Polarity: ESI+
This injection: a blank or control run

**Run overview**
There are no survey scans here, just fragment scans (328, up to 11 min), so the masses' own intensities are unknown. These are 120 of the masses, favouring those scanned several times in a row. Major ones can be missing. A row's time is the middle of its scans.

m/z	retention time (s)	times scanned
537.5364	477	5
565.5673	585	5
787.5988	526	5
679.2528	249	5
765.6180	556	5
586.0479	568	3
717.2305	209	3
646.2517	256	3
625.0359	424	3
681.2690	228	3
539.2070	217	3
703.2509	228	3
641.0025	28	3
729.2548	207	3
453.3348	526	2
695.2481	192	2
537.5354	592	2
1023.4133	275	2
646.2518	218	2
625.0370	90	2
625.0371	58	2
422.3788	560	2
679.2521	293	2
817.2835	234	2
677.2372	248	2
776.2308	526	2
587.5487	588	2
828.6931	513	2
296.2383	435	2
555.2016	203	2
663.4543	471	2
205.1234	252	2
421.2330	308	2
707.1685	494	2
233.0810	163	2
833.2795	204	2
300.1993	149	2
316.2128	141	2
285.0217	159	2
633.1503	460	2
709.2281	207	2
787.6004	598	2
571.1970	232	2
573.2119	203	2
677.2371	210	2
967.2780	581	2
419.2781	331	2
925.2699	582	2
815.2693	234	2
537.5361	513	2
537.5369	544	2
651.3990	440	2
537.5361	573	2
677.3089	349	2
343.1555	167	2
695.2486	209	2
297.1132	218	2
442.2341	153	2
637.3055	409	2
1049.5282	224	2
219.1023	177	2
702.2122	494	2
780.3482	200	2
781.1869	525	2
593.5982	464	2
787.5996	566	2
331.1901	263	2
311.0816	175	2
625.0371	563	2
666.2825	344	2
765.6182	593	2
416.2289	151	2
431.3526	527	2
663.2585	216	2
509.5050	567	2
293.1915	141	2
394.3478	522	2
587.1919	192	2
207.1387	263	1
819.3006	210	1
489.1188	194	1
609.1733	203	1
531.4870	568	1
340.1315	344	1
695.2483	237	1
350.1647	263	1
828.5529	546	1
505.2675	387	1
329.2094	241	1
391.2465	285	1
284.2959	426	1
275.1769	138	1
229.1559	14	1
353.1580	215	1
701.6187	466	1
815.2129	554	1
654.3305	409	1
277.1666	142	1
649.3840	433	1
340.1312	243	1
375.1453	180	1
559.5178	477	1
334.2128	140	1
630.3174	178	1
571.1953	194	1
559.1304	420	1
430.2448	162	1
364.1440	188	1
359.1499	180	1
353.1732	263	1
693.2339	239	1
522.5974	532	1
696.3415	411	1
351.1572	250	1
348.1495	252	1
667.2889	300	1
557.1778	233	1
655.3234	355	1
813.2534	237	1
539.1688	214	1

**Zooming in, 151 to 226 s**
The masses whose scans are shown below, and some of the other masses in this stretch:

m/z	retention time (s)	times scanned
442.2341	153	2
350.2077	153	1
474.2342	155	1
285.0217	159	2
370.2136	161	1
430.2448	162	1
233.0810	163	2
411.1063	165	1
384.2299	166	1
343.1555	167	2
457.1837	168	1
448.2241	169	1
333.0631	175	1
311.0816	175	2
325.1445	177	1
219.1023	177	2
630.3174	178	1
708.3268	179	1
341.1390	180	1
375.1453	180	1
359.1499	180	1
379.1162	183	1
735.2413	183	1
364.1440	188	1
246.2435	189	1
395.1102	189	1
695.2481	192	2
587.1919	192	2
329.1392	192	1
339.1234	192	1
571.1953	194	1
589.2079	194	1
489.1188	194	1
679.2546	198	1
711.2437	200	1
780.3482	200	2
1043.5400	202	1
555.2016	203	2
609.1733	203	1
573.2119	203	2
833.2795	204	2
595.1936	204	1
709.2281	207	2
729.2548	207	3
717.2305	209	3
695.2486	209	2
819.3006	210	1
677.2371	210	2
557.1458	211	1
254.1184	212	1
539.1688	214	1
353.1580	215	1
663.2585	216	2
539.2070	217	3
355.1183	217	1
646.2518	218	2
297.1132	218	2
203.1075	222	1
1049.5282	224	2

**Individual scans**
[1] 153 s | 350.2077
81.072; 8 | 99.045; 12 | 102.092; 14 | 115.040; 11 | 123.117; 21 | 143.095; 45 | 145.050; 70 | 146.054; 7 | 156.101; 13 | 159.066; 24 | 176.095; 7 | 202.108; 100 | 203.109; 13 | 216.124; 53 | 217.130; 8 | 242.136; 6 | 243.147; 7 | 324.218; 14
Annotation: Candidate ion formulas, none certain: C18H28N3O4+, score 0.56. Top candidate: [M+H]+ of C18H27N3O4. If C18H28N3O4+: fragment formulas: 216.124 C10H18NO4+, 202.108 C9H16NO4+, 159.066 C7H11O4+, 145.050 C6H9O4+, 123.117 C9H15+, 115.040 C5H7O3+, 102.092 C5H12NO+, 99.045 C5H7O2+.

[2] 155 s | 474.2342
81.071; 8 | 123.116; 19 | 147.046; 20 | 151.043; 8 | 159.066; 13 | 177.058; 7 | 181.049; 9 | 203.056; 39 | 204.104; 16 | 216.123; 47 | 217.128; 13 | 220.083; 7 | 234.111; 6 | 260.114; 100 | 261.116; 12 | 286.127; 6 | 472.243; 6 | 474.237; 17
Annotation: Tentative composition C22H36NO10+.
Assigned peaks:
- 474.237 C22H36NO10+ precursor
- 260.114 C11H18NO6+
- 220.083 C8H14NO6+
- 216.123 C10H18NO4+
- 204.104 C12H14NO2+
- 203.056 C8H11O6+
- 159.066 C7H11O4+
- 81.071 C6H9+

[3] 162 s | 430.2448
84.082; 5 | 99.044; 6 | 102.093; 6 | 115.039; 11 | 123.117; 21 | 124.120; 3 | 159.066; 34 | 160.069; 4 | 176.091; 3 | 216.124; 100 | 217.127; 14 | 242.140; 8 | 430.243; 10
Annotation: [M+H]+ of C21H35NO8, probably COC(=O)CCC(=O)OCCN1C(C)(C)CC(OC(=O)CCC(=O)OC)CC1(C)C. Likely class: Carboxylic acids and derivatives.
Chance of each structure for C21H35NO8 [M+H]+:
- COC(=O)CCC(=O)OCCN1C(C)(C)CC(OC(=O)CCC(=O)OC)CC1(C)C (0.78)
- something else (0.22)
Assigned peaks:
- 430.243 C21H36NO8+ precursor
- 242.140 C12H20NO4+
- 216.124 C10H18NO4+
- 159.066 C7H11O4+
- 123.117 C9H15+
- 115.039 C5H7O3+
- 102.093 C5H12NO+
- 99.044 C5H7O2+
- 84.082 C5H10N+ tetrahydropyridinium (piperidine type)

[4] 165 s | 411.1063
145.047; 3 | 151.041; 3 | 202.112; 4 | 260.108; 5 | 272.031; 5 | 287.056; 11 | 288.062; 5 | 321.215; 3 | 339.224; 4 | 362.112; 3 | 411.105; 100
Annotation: Tentative composition C20H20NaO8+. A better scan would help confirm this.
Assigned peaks:
- 411.105 C20H20NaO8+ precursor
- 287.056 C15H11O6+
- 272.031 C12H9NaO6+•
- 151.041 C8H7O3+
- 145.047 C4H10NaO4+

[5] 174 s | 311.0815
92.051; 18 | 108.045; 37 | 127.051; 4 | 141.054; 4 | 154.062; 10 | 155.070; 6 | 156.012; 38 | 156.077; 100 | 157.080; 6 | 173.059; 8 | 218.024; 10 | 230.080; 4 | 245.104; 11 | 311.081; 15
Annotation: [M+H]+ of C12H14N4O4S, probably Sulfadimethoxine, COc1cc(NS(=O)(=O)c2ccc(N)cc2)nc(OC)n1. Likely class: Benzene and substituted derivatives.
Chance of each structure for C12H14N4O4S [M+H]+:
- Sulfadimethoxine, COc1cc(NS(=O)(=O)c2ccc(N)cc2)nc(OC)n1 (0.79)
- sulphamoprine, COc1cc(OC)nc(NS(=O)(=O)c2ccc(N)cc2)n1 (0.09)
- Sulfadoxine, COc1ncnc(NS(=O)(=O)c2ccc(N)cc2)c1OC (0.05)
- something else (0.07)
Assigned peaks:
- 311.081 C12H15N4O4S+ precursor
- 245.104 C12H13N4O2+
- 218.024 C6H8N3O4S+
- 156.077 C6H10N3O2+
- 156.012 C6H6NO2S+
- 154.062 C6H8N3O2+
- 108.045 C6H6NO+
- 92.051 C6H6N+

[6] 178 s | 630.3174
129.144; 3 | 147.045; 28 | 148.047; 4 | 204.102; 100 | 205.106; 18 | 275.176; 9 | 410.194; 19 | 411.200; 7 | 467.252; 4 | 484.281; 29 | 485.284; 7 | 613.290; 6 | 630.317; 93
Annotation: Unassigned.

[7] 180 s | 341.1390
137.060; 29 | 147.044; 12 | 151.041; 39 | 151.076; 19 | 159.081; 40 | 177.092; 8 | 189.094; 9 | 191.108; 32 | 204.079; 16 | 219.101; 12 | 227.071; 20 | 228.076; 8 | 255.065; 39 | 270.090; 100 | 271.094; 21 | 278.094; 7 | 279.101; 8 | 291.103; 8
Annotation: The ion is C20H21O5+.
Chance of each structure for C20H22O6 [M+H-H2O]+:
- pinoresinol, COc1cc(C2OCC3C(c4ccc(O)c(OC)c4)OCC23)ccc1O (0.13)
- something else (0.87)
Assigned peaks:
- 291.103 C19H15O3+
- 270.090 C16H14O4+•
- 255.065 C15H11O4+
- 227.071 C14H11O3+
- 204.079 C12H12O3+•
- 191.108 C12H15O2+
- 177.092 C11H13O2+
- 159.081 C11H11O+
- 151.076 C9H11O2+
- 151.041 C8H7O3+
- 137.060 C8H9O2+

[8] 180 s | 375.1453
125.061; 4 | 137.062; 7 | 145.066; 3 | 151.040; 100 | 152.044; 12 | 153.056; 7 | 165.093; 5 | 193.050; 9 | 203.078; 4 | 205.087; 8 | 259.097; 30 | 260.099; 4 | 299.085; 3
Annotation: Tentative composition C20H23O7+.
Assigned peaks:
- 259.097 C15H15O4+
- 205.087 C12H13O3+
- 193.050 C10H9O4+
- 153.056 C8H9O3+
- 151.040 C8H7O3+

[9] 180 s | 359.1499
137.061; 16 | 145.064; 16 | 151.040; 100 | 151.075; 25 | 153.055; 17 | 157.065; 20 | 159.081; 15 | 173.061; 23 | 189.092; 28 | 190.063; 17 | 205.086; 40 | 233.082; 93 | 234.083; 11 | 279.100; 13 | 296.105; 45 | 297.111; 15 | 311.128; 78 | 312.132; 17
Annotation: Likely formula C20H22O6 ([M+H]+, ion C20H23O6+).
Chance of each structure for C20H22O6 [M+H]+:
- pinoresinol, COc1cc(C2OCC3C(c4ccc(O)c(OC)c4)OCC23)ccc1O (0.13)
- COc1cc(C(=O)C2COC(c3ccc(O)c(OC)c3)C2C)ccc1O (0.07)
- something else (0.80)
Assigned peaks:
- 311.128 C19H19O4+
- 296.105 C18H16O4+•
- 233.082 C13H13O4+
- 205.086 C12H13O3+
- 190.063 C11H10O3+•
- 189.092 C12H13O2+
- 173.061 C11H9O2+
- 159.081 C11H11O+
- 153.055 C8H9O3+
- 151.075 C9H11O2+
- 151.040 C8H7O3+
- 137.061 C8H9O2+

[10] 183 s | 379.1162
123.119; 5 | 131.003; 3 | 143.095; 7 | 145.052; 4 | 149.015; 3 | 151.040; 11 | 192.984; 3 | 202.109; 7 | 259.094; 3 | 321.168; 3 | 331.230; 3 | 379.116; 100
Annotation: Tentative composition C20H20NaO6+. A better scan would help confirm this.

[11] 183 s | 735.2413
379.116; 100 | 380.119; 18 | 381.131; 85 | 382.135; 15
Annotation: Tentative composition C40H40NaO12+.
Assigned peaks:
- 381.131 C29H17O+
- 379.116 C20H20NaO6+

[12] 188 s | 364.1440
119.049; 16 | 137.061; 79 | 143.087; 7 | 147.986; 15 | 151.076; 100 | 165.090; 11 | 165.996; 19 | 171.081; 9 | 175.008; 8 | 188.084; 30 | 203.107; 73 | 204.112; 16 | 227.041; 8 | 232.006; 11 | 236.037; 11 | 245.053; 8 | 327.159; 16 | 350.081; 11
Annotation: Probably not a sample metabolite as such: calcium adduct ion, CaC17H26NO5+.

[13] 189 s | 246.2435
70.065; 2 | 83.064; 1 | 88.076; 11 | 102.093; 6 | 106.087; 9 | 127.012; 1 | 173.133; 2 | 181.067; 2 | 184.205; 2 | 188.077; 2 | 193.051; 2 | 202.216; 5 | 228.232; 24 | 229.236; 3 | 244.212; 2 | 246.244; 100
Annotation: The ion is C14H32NO2+. A better scan would help confirm this.
Chance of each structure:
- 2-[decyl(2-hydroxyethyl)amino]ethanol, CCCCCCCCCCN(CCO)CCO as [M+H]+ (0.09)
- Myristic acid, CCCCCCCCCCCCCC(=O)O as [M+NH4]+ (0.06)
- something else (0.85)
Assigned peaks:
- 246.244 C14H32NO2+ precursor
- 228.232 C14H30NO+
- 106.087 C4H12NO2+
- 88.076 C4H10NO+
- 70.065 C4H8N+

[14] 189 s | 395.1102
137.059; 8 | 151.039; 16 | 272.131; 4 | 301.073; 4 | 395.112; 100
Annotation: The ion is C20H20NaO7+.
Assigned peaks:
- 395.112 C20H20NaO7+ precursor
- 301.073 C16H13O6+
- 151.039 C8H7O3+

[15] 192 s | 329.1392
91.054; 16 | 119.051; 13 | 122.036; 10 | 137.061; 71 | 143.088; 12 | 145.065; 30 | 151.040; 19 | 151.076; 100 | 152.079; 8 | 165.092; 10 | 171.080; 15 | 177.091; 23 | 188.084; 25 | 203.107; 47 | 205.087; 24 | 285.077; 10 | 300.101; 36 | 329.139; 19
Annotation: Level 3: related to the [M+H-H2O]+ ion of 1-(4-hydroxy-3-methoxyphenyl)-6-methoxy-2,3-dimethyl-3,4-dihydro-1H-naphthalene-2,7-diol, COc1cc(C2c3cc(O)c(OC)cc3CC(C)C2(C)O)ccc1O, with +O -CH2 (+1.9793 Da). Ion formula C19H21O5+. Treat the relationship as a lead only.
Assigned peaks:
- 329.139 C19H21O5+ precursor
- 285.077 C16H13O5+
- 205.087 C12H13O3+
- 203.107 C13H15O2+
- 188.084 C12H12O2+•
- 165.092 C10H13O2+
- 151.076 C9H11O2+
- 145.065 C10H9O+
- 137.061 C8H9O2+
- 122.036 C7H6O2+•
- 91.054 C7H7+

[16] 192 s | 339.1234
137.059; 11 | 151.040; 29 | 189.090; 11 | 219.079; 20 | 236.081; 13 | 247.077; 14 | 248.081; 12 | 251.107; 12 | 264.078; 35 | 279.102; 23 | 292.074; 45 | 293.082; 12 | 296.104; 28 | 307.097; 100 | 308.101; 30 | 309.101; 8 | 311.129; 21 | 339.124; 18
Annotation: The ion is C20H19O5+. A better scan would help confirm this.

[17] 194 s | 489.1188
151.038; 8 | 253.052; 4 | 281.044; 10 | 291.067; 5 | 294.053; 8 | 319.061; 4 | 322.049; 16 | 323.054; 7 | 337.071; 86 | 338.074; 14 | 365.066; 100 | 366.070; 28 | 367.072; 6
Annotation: Likely formula C27H20O9 ([M+H]+, ion C27H21O9+).
Assigned peaks:
- 365.066 C20H13O7+
- 337.071 C19H13O6+
- 322.049 C18H10O6+•
- 319.061 C19H11O5+
- 291.067 C18H11O4+

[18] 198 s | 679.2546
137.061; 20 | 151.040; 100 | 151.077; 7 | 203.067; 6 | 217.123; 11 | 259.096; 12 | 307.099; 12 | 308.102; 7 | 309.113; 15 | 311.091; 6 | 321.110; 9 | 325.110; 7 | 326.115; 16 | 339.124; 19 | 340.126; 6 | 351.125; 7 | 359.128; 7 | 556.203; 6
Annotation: Tentative composition C40H39O10+.
Assigned peaks:
- 351.125 C21H19O5+
- 339.124 C20H19O5+
- 325.110 C19H17O5+
- 309.113 C19H17O4+
- 307.099 C19H15O4+
- 217.123 C14H17O2+
- 151.077 C9H11O2+
- 151.040 C8H7O3+
- 137.061 C8H9O2+

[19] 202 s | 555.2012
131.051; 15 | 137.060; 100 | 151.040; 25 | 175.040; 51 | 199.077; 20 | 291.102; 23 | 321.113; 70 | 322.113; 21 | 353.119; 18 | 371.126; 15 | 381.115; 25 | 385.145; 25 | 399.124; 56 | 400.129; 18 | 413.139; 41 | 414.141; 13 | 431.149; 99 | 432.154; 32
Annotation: Likely formula C33H30O8 ([M+H]+, ion C33H31O8+).
Assigned peaks:
- 399.124 C25H19O5+
- 385.145 C25H21O4+
- 381.115 C25H17O4+
- 353.119 C24H17O3+
- 321.113 C20H17O4+
- 199.077 C13H11O2+
- 175.040 C10H7O3+
- 151.040 C8H7O3+
- 137.060 C8H9O2+

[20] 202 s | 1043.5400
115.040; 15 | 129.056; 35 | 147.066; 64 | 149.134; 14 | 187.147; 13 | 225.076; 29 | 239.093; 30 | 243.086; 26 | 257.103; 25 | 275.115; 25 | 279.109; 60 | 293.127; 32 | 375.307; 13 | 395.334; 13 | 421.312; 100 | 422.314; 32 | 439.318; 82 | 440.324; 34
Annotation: Small ions: 147.066 C6H11O4+, 115.040 C5H7O3+.

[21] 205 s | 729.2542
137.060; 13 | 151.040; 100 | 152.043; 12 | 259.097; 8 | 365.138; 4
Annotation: The ion is C40H41O13+.
Assigned peaks:
- 259.097 C15H15O4+
- 151.040 C8H7O3+
- 137.060 C8H9O2+

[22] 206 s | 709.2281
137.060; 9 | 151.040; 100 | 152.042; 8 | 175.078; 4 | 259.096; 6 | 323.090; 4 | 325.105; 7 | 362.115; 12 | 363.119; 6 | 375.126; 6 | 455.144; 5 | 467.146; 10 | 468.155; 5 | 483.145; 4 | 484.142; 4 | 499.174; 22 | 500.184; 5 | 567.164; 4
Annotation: Likely formula C40H36O12 ([M+H]+, ion C40H37O12+).
Assigned peaks:
- 499.174 C37H23O2+
- 483.145 C29H23O7+
- 375.126 C23H19O5+
- 362.115 C22H18O5+•
- 151.040 C8H7O3+
- 137.060 C8H9O2+

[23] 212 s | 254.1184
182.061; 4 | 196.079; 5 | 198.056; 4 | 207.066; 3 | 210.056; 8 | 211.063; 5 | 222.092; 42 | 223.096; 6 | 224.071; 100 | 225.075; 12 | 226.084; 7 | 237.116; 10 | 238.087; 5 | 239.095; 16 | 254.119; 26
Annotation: Likely formula C16H15NO2 ([M+H]+, ion C16H16NO2+).
Chance of each structure for C16H15NO2 [M+H]+:
- 5,10-dimethoxy-4-methylbenzo[g]quinoline, COc1c2ccccc2c(OC)c2c(C)ccnc12 (0.08)
- 7-methoxy-9,9-dimethylacridin-2-one, COc1ccc2c(c1)C(C)(C)C1=CC(=O)C=CC1=N2 (0.04)
- something else (0.88)
Assigned peaks:
- 254.119 C16H16NO2+ precursor
- 239.095 C15H13NO2+•
- 238.087 C15H12NO2+
- 237.116 C16H15NO+•
- 224.071 C14H10NO2+
- 222.092 C15H12NO+
- 210.056 C13H8NO2+
- 198.056 C12H8NO2+

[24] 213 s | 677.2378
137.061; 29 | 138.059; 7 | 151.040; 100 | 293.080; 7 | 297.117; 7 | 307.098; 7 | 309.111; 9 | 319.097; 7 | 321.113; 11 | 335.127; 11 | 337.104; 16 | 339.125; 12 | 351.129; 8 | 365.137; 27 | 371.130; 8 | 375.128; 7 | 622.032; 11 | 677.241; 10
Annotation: Tentative composition C40H37O10+. This ion alone may not settle the call.
Assigned peaks:
- 677.241 C40H37O10+ precursor
- 371.130 C24H19O4+
- 339.125 C20H19O5+
- 321.113 C20H17O4+
- 319.097 C20H15O4+
- 307.098 C19H15O4+
- 151.040 C8H7O3+
- 137.061 C8H9O2+

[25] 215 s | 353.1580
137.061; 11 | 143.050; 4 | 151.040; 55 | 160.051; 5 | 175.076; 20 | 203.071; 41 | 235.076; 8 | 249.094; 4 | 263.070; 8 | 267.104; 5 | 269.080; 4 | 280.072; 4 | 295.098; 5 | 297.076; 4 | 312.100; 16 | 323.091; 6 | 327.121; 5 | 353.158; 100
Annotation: Probably not a sample metabolite as such: calcium adduct ion, CaC16H29N2O2S+.

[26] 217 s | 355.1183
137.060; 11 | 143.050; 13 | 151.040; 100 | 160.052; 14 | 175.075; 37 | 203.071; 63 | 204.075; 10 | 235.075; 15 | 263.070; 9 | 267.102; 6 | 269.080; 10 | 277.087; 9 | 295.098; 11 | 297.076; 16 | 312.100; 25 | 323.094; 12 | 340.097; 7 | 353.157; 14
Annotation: Likely formula C20H18O6 ([M+H]+, ion C20H19O6+).
Chance of each structure for C20H18O6 [M+H]+:
- Preussidone, COc1cc(C2=CC(=O)C(C)(c3ccc(O)c(OC)c3)C2=O)ccc1O (0.18)
- COc1cc(C2Oc3c(OC)cc(C=CC=O)cc3C2C=O)ccc1O (0.08)
- COc1cc(C=C(C=O)C(C=O)=Cc2ccc(O)c(OC)c2)ccc1O (0.05)
- COc1cc(-c2oc(-c3ccc(O)c(OC)c3)c(C=O)c2C)ccc1O (in silico) (0.03)
- something else (0.66)
Assigned peaks:
- 323.094 C19H15O5+
- 312.100 C18H16O5+•
- 295.098 C18H15O4+
- 277.087 C18H13O3+
- 203.071 C12H11O3+
- 175.075 C11H11O2+
- 160.052 C10H8O2+•
- 151.040 C8H7O3+
- 143.050 C10H7O+
- 137.060 C8H9O2+

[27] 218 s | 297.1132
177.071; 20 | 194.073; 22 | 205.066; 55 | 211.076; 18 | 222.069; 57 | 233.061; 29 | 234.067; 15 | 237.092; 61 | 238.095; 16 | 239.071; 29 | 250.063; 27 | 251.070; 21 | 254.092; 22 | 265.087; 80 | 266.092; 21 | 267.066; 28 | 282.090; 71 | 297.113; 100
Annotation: Likely formula C18H16O4 ([M+H]+, ion C18H17O4+).
Chance of each structure for C18H16O4 [M+H]+:
- 5-(4-hydroxy-3-methoxyphenyl)-3-methoxynaphthalen-2-ol, COc1cc(-c2cccc3cc(O)c(OC)cc23)ccc1O (0.37)
- Dehydroxymethylailanthoidol, C=Cc1cc(OC)c2oc(-c3ccc(O)c(OC)c3)cc2c1 (0.11)
- 8-(4-hydroxy-3-methoxyphenyl)-3-methoxynaphthalen-2-ol, COc1cc(-c2cccc3cc(OC)c(O)cc23)ccc1O (0.09)
- COc1ccc(C=Cc2cc(OC)c3ccoc3c2)cc1O (0.05)
- COc1ccc(C=Cc2cc(OC)c3occc3c2)cc1O (0.05)
- something else (0.33)
Assigned peaks:
- 297.113 C18H17O4+ precursor
- 282.090 C17H14O4+•
- 267.066 C16H11O4+
- 265.087 C17H13O3+
- 250.063 C16H10O3+•
- 239.071 C15H11O3+
- 237.092 C16H13O2+
- 233.061 C16H9O2+
- 222.069 C15H10O2+•
- 211.076 C14H11O2+
- 205.066 C15H9O+
- 194.073 C14H10O+•
- 177.071 C14H9+

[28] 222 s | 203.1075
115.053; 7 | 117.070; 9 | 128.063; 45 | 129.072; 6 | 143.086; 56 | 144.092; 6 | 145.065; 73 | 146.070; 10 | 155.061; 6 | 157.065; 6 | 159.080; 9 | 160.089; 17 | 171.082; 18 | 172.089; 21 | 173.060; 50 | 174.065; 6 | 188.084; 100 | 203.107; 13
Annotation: The ion is C13H15O2+. Likely class: Naphthalenes.
Assigned peaks:
- 203.107 C13H15O2+ precursor
- 188.084 C12H12O2+•
- 173.060 C11H9O2+
- 172.089 C12H12O+•
- 171.082 C12H11O+
- 160.089 C11H12O+•
- 157.065 C11H9O+
- 145.065 C10H9O+
- 143.086 C11H11+
- 128.063 C10H8+•
- 117.070 C9H9+

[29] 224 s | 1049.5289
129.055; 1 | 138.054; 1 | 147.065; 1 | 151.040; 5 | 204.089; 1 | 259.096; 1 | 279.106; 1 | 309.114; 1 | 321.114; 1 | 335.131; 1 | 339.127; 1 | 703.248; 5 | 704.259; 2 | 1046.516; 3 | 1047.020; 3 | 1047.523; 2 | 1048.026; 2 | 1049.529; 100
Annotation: The ion is C52H82NaO20+. This ion alone may not settle the call.

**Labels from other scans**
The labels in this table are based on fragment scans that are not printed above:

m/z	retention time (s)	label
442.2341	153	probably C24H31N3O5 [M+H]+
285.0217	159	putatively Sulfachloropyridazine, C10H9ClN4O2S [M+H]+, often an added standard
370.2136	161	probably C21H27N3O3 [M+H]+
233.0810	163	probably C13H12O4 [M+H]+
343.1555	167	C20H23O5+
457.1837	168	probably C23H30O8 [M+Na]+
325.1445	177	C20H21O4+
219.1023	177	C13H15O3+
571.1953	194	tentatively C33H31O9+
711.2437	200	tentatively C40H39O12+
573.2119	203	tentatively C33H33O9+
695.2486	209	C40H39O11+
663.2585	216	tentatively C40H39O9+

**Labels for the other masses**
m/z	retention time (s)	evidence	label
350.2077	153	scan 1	not assigned
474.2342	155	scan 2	tentatively C22H36NO10+
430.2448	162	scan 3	likely COC(=O)CCC(=O)OCCN1C(C)(C)CC(OC(=O)CCC(=O)OC)CC1(C)C, C21H35NO8 [M+H]+, usually a lab contaminant
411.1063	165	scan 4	tentatively C20H20NaO8+
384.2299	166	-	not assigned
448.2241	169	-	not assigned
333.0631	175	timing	probably [M+Na]+ of the molecule that gives 311.0816 (likely Sulfadimethoxine), often an added standard
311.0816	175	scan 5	likely Sulfadimethoxine, C12H14N4O4S [M+H]+, often an added standard
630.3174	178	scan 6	not assigned
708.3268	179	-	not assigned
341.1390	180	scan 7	C20H21O5+
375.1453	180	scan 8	tentatively C20H23O7+
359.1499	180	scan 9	probably C20H22O6 [M+H]+
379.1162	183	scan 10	tentatively C20H20NaO6+
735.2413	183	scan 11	tentatively C40H40NaO12+
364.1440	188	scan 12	probably a calcium adduct ion
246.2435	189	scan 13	probably C14H32NO2+
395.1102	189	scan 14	C20H20NaO7+
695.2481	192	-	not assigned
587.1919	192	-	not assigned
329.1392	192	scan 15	C19H21O5+
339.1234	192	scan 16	probably C20H19O5+
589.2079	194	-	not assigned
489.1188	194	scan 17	probably C27H20O9 [M+H]+
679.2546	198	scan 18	tentatively C40H39O10+
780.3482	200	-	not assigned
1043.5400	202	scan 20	not assigned
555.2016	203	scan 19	probably C33H30O8 [M+H]+
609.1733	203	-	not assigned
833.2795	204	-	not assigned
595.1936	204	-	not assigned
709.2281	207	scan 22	probably C40H36O12 [M+H]+
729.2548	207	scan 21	C40H41O13+
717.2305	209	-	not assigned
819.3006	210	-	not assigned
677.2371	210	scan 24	tentatively C40H37O10+
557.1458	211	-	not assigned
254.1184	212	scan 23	probably C16H15NO2 [M+H]+
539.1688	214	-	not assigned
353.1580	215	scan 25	probably a calcium adduct ion
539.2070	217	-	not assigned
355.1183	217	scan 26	probably C20H18O6 [M+H]+
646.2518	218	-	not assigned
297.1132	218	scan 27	probably C18H16O4 [M+H]+
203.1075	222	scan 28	C13H15O2+
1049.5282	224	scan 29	probably C52H82NaO20+

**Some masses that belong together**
- At 175 s, 2 masses probably come from one molecule, likely Sulfadimethoxine (C12H14N4O4S), often an added standard: 311.0816 [M+H]+ and 333.0631 [M+Na]+.